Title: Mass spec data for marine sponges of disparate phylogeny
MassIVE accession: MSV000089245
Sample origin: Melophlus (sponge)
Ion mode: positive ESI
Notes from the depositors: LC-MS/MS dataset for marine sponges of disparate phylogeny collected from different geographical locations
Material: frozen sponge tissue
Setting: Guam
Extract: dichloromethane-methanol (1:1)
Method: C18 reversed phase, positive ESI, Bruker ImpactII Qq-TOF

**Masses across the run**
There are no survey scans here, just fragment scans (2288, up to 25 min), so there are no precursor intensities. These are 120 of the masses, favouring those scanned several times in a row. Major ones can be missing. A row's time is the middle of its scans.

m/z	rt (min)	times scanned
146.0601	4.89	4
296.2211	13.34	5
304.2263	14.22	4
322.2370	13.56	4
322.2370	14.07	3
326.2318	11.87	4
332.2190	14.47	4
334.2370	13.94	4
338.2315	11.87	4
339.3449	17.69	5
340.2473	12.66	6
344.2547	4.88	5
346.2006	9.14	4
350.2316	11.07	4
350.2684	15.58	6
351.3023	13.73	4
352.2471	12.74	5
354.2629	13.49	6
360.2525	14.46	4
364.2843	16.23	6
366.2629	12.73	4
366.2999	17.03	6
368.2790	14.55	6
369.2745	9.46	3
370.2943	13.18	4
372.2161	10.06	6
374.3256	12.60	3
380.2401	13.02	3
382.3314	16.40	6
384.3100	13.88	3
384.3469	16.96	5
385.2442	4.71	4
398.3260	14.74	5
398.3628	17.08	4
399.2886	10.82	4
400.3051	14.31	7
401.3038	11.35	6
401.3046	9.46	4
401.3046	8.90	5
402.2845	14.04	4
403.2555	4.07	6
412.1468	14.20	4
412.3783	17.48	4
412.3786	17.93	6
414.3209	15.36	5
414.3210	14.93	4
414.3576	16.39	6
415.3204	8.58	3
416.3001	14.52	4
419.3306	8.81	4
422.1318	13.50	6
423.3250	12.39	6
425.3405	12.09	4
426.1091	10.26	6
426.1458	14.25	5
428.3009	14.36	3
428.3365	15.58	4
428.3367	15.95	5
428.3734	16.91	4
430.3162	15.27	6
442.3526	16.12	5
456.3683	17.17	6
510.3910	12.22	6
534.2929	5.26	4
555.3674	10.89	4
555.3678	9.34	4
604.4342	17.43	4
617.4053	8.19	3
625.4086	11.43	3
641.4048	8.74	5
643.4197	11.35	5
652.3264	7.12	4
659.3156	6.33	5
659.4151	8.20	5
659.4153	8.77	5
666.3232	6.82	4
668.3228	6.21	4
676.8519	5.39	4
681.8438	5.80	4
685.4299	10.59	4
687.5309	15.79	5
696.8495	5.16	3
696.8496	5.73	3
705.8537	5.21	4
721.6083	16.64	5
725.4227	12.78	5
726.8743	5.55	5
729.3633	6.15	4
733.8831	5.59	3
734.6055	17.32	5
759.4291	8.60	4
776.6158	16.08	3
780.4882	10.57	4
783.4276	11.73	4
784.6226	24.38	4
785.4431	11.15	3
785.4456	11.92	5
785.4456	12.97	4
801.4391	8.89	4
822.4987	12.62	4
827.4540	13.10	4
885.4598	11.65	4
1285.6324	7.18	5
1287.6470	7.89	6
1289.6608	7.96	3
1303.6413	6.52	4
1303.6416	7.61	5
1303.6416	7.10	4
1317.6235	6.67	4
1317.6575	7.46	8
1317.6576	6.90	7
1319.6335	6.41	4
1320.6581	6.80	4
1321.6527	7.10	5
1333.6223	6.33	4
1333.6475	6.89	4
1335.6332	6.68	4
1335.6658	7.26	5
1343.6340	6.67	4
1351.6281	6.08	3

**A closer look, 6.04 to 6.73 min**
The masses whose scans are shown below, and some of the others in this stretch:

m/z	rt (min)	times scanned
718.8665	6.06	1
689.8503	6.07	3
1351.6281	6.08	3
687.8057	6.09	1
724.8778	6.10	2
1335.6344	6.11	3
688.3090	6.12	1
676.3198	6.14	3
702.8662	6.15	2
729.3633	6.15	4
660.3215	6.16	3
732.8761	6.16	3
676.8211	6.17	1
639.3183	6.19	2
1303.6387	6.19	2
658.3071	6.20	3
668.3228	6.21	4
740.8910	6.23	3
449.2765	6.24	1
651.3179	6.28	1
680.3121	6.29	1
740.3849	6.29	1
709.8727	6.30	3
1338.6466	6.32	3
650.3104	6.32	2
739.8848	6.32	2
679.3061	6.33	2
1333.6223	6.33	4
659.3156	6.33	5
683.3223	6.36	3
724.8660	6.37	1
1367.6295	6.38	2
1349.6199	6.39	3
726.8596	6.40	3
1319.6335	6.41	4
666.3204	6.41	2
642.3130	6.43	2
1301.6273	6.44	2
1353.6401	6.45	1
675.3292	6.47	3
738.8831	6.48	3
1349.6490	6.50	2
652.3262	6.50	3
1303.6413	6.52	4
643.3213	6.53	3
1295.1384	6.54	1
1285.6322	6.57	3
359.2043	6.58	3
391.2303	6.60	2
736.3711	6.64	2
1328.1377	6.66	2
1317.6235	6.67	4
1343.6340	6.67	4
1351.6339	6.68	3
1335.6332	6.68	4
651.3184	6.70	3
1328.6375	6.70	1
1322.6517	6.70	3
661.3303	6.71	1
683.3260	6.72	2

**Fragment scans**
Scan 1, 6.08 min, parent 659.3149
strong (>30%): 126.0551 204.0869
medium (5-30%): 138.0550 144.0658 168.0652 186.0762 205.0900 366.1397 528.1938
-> Low-mass fragments fit 144.0658 C6H10NO3+, 138.0550 C7H8NO2+, 126.0551 C6H8NO2+. Formula: undetermined. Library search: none.

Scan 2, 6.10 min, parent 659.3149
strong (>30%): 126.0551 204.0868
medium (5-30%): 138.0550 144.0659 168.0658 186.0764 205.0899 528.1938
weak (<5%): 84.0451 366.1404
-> Low-mass fragments fit 168.0658 C8H10NO3+, 144.0659 C6H10NO3+, 138.0550 C7H8NO2+, 126.0551 C6H8NO2+. Formula: undetermined. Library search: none.

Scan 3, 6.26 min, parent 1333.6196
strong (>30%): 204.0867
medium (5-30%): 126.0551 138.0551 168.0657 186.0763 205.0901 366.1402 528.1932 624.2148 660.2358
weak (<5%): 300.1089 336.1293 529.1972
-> Low-mass fragments fit 168.0657 C8H10NO3+, 138.0551 C7H8NO2+, 126.0551 C6H8NO2+. Formula: undetermined. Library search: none.

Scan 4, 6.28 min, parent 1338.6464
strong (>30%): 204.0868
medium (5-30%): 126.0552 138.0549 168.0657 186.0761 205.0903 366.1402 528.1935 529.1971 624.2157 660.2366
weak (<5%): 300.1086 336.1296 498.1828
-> Low-mass fragments fit 168.0657 C8H10NO3+, 126.0552 C6H8NO2+. Formula: undetermined. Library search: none.

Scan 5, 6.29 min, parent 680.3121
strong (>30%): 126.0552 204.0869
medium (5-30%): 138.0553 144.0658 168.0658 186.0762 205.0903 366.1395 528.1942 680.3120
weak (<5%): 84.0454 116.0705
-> Ion formula C30H50NO16+; adduct and structure open. Likely class: Organooxygen compounds.
Peak assignments: 126.0552 = C6H8NO2+; 138.0553 = C7H8NO2+; 144.0658 = C6H10NO3+; 168.0658 = C8H10NO3+; 186.0762 = C8H12NO4+; 204.0869 = C8H14NO5+; 366.1395 = C14H24NO10+; 528.1942 = C20H34NO15+; 680.3120 = precursor

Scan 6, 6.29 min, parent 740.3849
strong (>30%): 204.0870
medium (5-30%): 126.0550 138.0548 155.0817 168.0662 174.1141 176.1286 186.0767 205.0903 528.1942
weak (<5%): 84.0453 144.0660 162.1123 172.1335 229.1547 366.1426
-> Ion C37H58NO14+, likely [M+H]+ of C37H57NO14; structure open.
Peak assignments: 126.0550 = C6H8NO2+; 138.0548 = C7H8NO2+; 144.0660 = C6H10NO3+; 162.1123 = C7H16NO3+; 168.0662 = C8H10NO3+; 172.1335 = C9H18NO2+; 176.1286 = C8H18NO3+; 186.0767 = C8H12NO4+; 204.0870 = C8H14NO5+

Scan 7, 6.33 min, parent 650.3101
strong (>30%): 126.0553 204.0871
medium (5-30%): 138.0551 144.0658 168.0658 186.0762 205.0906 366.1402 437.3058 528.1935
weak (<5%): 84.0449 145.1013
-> Low-mass fragments fit 168.0658 C8H10NO3+, 144.0658 C6H10NO3+, 138.0551 C7H8NO2+, 126.0553 C6H8NO2+. Formula: undetermined. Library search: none.

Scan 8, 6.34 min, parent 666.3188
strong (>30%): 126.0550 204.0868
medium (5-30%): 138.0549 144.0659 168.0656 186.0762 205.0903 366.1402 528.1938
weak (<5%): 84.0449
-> Low-mass fragments fit 168.0656 C8H10NO3+, 144.0659 C6H10NO3+, 126.0550 C6H8NO2+. Formula: undetermined. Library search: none.

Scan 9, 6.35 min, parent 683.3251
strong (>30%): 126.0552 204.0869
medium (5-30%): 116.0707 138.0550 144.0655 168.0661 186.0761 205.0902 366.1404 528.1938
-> Low-mass fragments fit 168.0661 C8H10NO3+, 144.0655 C6H10NO3+, 138.0550 C7H8NO2+, 126.0552 C6H8NO2+, 116.0707 C5H10NO2+. Formula: undetermined. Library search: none.

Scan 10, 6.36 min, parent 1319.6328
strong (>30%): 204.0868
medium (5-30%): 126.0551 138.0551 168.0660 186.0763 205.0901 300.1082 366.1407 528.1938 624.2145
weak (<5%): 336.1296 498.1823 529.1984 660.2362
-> Ion formula C62H99N2O28+; adduct and structure open. Likely class: Steroids and steroid derivatives.
Peak assignments: 126.0551 = C6H8NO2+; 138.0551 = C7H8NO2+; 168.0660 = C8H10NO3+; 186.0763 = C8H12NO4+; 204.0868 = C8H14NO5+; 300.1082 = C13H18NO7+; 336.1296 = C13H22NO9+; 366.1407 = C14H24NO10+

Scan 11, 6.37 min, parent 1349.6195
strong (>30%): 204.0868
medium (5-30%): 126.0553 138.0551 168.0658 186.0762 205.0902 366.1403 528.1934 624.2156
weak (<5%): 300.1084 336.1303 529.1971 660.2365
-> Low-mass fragments fit 168.0658 C8H10NO3+, 138.0551 C7H8NO2+, 126.0553 C6H8NO2+. Formula: undetermined. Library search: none.

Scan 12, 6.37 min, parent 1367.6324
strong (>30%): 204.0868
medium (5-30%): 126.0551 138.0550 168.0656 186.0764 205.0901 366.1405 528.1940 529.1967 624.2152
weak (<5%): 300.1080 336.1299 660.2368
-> Low-mass fragments fit 168.0656 C8H10NO3+, 126.0551 C6H8NO2+. Formula: undetermined. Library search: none.

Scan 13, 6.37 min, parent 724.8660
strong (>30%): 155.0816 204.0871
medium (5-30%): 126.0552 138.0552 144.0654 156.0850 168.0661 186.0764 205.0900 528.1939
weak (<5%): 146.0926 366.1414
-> Low-mass fragments fit 168.0661 C8H10NO3+, 144.0654 C6H10NO3+, 138.0552 C7H8NO2+, 126.0552 C6H8NO2+. Formula: undetermined. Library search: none.

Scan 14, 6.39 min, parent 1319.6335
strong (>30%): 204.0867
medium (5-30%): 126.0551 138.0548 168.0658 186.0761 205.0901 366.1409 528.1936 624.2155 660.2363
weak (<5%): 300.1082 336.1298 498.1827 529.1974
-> Ion formula C62H99N2O28+; adduct and structure open.
Peak assignments: 126.0551 = C6H8NO2+; 138.0548 = C7H8NO2+; 168.0658 = C8H10NO3+; 186.0761 = C8H12NO4+; 204.0867 = C8H14NO5+; 300.1082 = C13H18NO7+; 366.1409 = C14H24NO10+

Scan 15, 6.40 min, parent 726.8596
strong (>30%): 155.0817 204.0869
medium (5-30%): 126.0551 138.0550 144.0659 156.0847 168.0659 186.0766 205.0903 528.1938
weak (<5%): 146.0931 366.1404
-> Low-mass fragments fit 168.0659 C8H10NO3+, 144.0659 C6H10NO3+, 138.0550 C7H8NO2+, 126.0551 C6H8NO2+. Formula: undetermined. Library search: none.

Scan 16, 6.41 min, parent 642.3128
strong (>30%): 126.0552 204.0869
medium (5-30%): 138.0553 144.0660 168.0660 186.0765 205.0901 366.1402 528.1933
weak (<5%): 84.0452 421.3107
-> Low-mass fragments fit 168.0660 C8H10NO3+, 144.0660 C6H10NO3+, 138.0553 C7H8NO2+, 126.0552 C6H8NO2+. Formula: undetermined. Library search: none.

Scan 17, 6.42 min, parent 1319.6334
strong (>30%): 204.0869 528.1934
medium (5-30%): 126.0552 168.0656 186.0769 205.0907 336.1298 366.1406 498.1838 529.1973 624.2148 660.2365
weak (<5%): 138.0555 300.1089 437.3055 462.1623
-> Ion formula C62H99N2O28+; adduct and structure open. Likely class: Steroids and steroid derivatives.
Peak assignments: 126.0552 = C6H8NO2+; 138.0555 = C7H8NO2+; 168.0656 = C8H10NO3+; 186.0769 = C8H12NO4+; 204.0869 = C8H14NO5+; 300.1089 = C13H18NO7+; 336.1298 = C13H22NO9+; 366.1406 = C14H24NO10+; 462.1623 = C19H28NO12+

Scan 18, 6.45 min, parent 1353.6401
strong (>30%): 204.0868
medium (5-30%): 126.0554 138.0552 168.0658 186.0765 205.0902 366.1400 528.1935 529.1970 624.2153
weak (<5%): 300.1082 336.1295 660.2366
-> Ion formula C62H101N2O30+; adduct and structure open. This ion alone may not settle the call.
Peak assignments: 126.0554 = C6H8NO2+; 138.0552 = C7H8NO2+; 168.0658 = C8H10NO3+; 186.0765 = C8H12NO4+; 204.0868 = C8H14NO5+; 366.1400 = C14H24NO10+

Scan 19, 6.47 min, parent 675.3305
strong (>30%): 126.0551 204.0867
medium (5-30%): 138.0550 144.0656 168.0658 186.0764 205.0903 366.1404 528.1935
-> Low-mass fragments fit 168.0658 C8H10NO3+, 144.0656 C6H10NO3+, 126.0551 C6H8NO2+. Formula: undetermined. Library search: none.

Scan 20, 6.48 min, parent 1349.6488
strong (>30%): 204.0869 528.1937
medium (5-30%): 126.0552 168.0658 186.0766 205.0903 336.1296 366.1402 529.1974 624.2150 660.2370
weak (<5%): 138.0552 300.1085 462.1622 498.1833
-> Low-mass fragments fit 168.0658 C8H10NO3+, 126.0552 C6H8NO2+. Formula: undetermined. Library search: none.

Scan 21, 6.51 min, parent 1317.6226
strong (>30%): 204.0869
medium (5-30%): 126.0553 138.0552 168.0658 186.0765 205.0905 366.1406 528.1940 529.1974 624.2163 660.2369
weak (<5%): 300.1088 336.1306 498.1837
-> Ion formula C62H97N2O28+; adduct and structure open. Likely class: Steroids and steroid derivatives.
Peak assignments: 126.0553 = C6H8NO2+; 138.0552 = C7H8NO2+; 168.0658 = C8H10NO3+; 186.0765 = C8H12NO4+; 204.0869 = C8H14NO5+; 300.1088 = C13H18NO7+; 366.1406 = C14H24NO10+

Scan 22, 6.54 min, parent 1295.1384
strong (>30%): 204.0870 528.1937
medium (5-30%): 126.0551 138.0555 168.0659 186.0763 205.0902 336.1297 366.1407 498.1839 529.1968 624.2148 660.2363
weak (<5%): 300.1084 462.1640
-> Low-mass fragments fit 168.0659 C8H10NO3+, 138.0555 C7H8NO2+, 126.0551 C6H8NO2+. Formula: undetermined. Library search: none.

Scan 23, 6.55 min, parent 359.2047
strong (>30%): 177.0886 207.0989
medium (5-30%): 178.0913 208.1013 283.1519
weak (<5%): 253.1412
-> Ion formula C14H27N6O5+; adduct and structure open. Likely class: Organonitrogen compounds.
Peak assignments: 177.0886 = C7H9N6+; 207.0989 = C10H13N3O2+•; 253.1412 = C10H17N6O2+; 283.1519 = C11H19N6O3+

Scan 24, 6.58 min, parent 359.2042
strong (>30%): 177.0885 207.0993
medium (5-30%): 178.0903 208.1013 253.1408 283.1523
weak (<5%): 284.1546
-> Ion formula C14H27N6O5+; adduct and structure open. Likely class: Organonitrogen compounds.
Peak assignments: 177.0885 = C7H9N6+; 207.0993 = C10H13N3O2+•; 253.1408 = C10H17N6O2+; 283.1523 = C11H19N6O3+

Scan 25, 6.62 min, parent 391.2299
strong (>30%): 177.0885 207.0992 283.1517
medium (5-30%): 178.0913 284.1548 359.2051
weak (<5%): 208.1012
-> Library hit: Hexa(methoxymethyl)melamine; C15H30N6O6; [M+H]+; COCN(COC)c1nc(N(COC)COC)nc(N(COC)COC)n1. Compound class: Organic nitrogen compounds > Organonitrogen compounds.
Peak assignments: 177.0885 = C7H9N6+; 207.0992 = C8H11N6O+; 283.1517 = C13H21N3O4+•; 359.2051 = C14H27N6O5+

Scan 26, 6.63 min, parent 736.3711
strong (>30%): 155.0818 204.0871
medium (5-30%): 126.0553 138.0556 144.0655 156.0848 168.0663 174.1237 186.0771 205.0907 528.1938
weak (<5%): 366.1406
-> Low-mass fragments fit 168.0663 C8H10NO3+, 144.0655 C6H10NO3+, 138.0556 C7H8NO2+, 126.0553 C6H8NO2+. Formula: undetermined. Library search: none.

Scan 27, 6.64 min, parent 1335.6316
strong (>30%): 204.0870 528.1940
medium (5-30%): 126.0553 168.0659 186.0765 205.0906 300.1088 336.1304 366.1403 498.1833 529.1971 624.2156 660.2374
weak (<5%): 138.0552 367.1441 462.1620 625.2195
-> Ion formula C62H99N2O29+; adduct and structure open.
Peak assignments: 126.0553 = C6H8NO2+; 138.0552 = C7H8NO2+; 168.0659 = C8H10NO3+; 186.0765 = C8H12NO4+; 204.0870 = C8H14NO5+; 300.1088 = C13H18NO7+; 336.1304 = C13H22NO9+; 366.1403 = C14H24NO10+; 462.1620 = C19H28NO12+

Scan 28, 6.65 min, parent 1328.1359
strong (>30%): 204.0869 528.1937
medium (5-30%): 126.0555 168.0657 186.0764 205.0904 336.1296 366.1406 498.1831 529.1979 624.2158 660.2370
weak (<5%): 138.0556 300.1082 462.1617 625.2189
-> Low-mass fragments fit 168.0657 C8H10NO3+, 126.0555 C6H8NO2+. Formula: undetermined. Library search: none.

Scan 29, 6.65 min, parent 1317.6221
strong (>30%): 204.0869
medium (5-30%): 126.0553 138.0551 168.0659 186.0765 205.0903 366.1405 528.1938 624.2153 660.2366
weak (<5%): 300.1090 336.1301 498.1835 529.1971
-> Ion formula C62H97N2O28+; adduct and structure open. Likely class: Steroids and steroid derivatives.
Peak assignments: 126.0553 = C6H8NO2+; 138.0551 = C7H8NO2+; 168.0659 = C8H10NO3+; 186.0765 = C8H12NO4+; 204.0869 = C8H14NO5+; 366.1405 = C14H24NO10+

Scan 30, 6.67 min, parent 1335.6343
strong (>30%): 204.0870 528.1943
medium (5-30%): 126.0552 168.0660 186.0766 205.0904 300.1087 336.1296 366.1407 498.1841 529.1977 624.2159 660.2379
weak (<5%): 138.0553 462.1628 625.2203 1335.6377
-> Ion formula C62H99N2O29+; adduct and structure open.
Peak assignments: 126.0552 = C6H8NO2+; 138.0553 = C7H8NO2+; 168.0660 = C8H10NO3+; 186.0766 = C8H12NO4+; 204.0870 = C8H14NO5+; 300.1087 = C13H18NO7+; 336.1296 = C13H22NO9+; 366.1407 = C14H24NO10+; 1335.6377 = precursor

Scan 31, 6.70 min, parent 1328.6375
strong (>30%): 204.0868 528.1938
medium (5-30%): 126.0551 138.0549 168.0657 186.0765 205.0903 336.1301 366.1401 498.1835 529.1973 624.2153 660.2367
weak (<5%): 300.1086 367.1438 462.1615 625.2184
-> Low-mass fragments fit 168.0657 C8H10NO3+, 126.0551 C6H8NO2+. Formula: undetermined. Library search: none.

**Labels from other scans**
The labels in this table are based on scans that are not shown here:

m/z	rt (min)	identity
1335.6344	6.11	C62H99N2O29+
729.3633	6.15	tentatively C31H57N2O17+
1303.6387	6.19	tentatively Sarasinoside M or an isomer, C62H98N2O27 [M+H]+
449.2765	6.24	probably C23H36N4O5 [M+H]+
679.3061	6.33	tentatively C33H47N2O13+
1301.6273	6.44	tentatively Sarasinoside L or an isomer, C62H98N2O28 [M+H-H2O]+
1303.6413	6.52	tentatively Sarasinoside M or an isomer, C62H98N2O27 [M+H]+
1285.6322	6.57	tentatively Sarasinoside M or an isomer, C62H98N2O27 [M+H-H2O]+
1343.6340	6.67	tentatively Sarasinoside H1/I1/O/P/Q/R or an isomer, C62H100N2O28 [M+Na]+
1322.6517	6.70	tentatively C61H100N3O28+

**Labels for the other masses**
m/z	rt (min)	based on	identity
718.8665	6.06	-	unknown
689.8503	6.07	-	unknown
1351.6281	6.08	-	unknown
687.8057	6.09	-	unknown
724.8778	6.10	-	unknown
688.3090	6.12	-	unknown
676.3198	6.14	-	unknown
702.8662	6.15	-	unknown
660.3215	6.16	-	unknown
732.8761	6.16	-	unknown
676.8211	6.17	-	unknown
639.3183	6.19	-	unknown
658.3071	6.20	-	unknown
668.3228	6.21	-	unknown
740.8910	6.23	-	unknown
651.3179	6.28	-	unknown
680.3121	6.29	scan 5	C30H50NO16+
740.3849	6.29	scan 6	probably C37H57NO14 [M+H]+
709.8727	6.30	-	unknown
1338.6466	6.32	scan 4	unknown
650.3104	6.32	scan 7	unknown
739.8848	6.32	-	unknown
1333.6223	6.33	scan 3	unknown
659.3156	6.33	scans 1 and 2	unknown
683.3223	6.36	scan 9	unknown
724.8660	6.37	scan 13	unknown
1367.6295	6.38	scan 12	unknown
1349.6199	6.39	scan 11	unknown
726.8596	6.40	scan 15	unknown
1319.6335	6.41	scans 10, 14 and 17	C62H99N2O28+
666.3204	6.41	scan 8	unknown
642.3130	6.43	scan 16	unknown
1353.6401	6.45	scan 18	probably C62H101N2O30+
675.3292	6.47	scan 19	unknown
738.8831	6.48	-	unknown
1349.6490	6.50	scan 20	unknown
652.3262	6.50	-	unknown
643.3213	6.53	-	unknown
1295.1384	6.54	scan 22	unknown
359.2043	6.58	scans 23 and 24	C14H27N6O5+
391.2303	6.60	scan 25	putatively Hexa(methoxymethyl)melamine, C15H30N6O6 [M+H]+, usually a lab contaminant
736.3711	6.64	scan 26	unknown
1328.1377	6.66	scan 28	unknown
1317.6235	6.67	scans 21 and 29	C62H97N2O28+
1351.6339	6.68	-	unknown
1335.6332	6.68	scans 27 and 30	C62H99N2O29+
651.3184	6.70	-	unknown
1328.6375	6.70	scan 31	unknown
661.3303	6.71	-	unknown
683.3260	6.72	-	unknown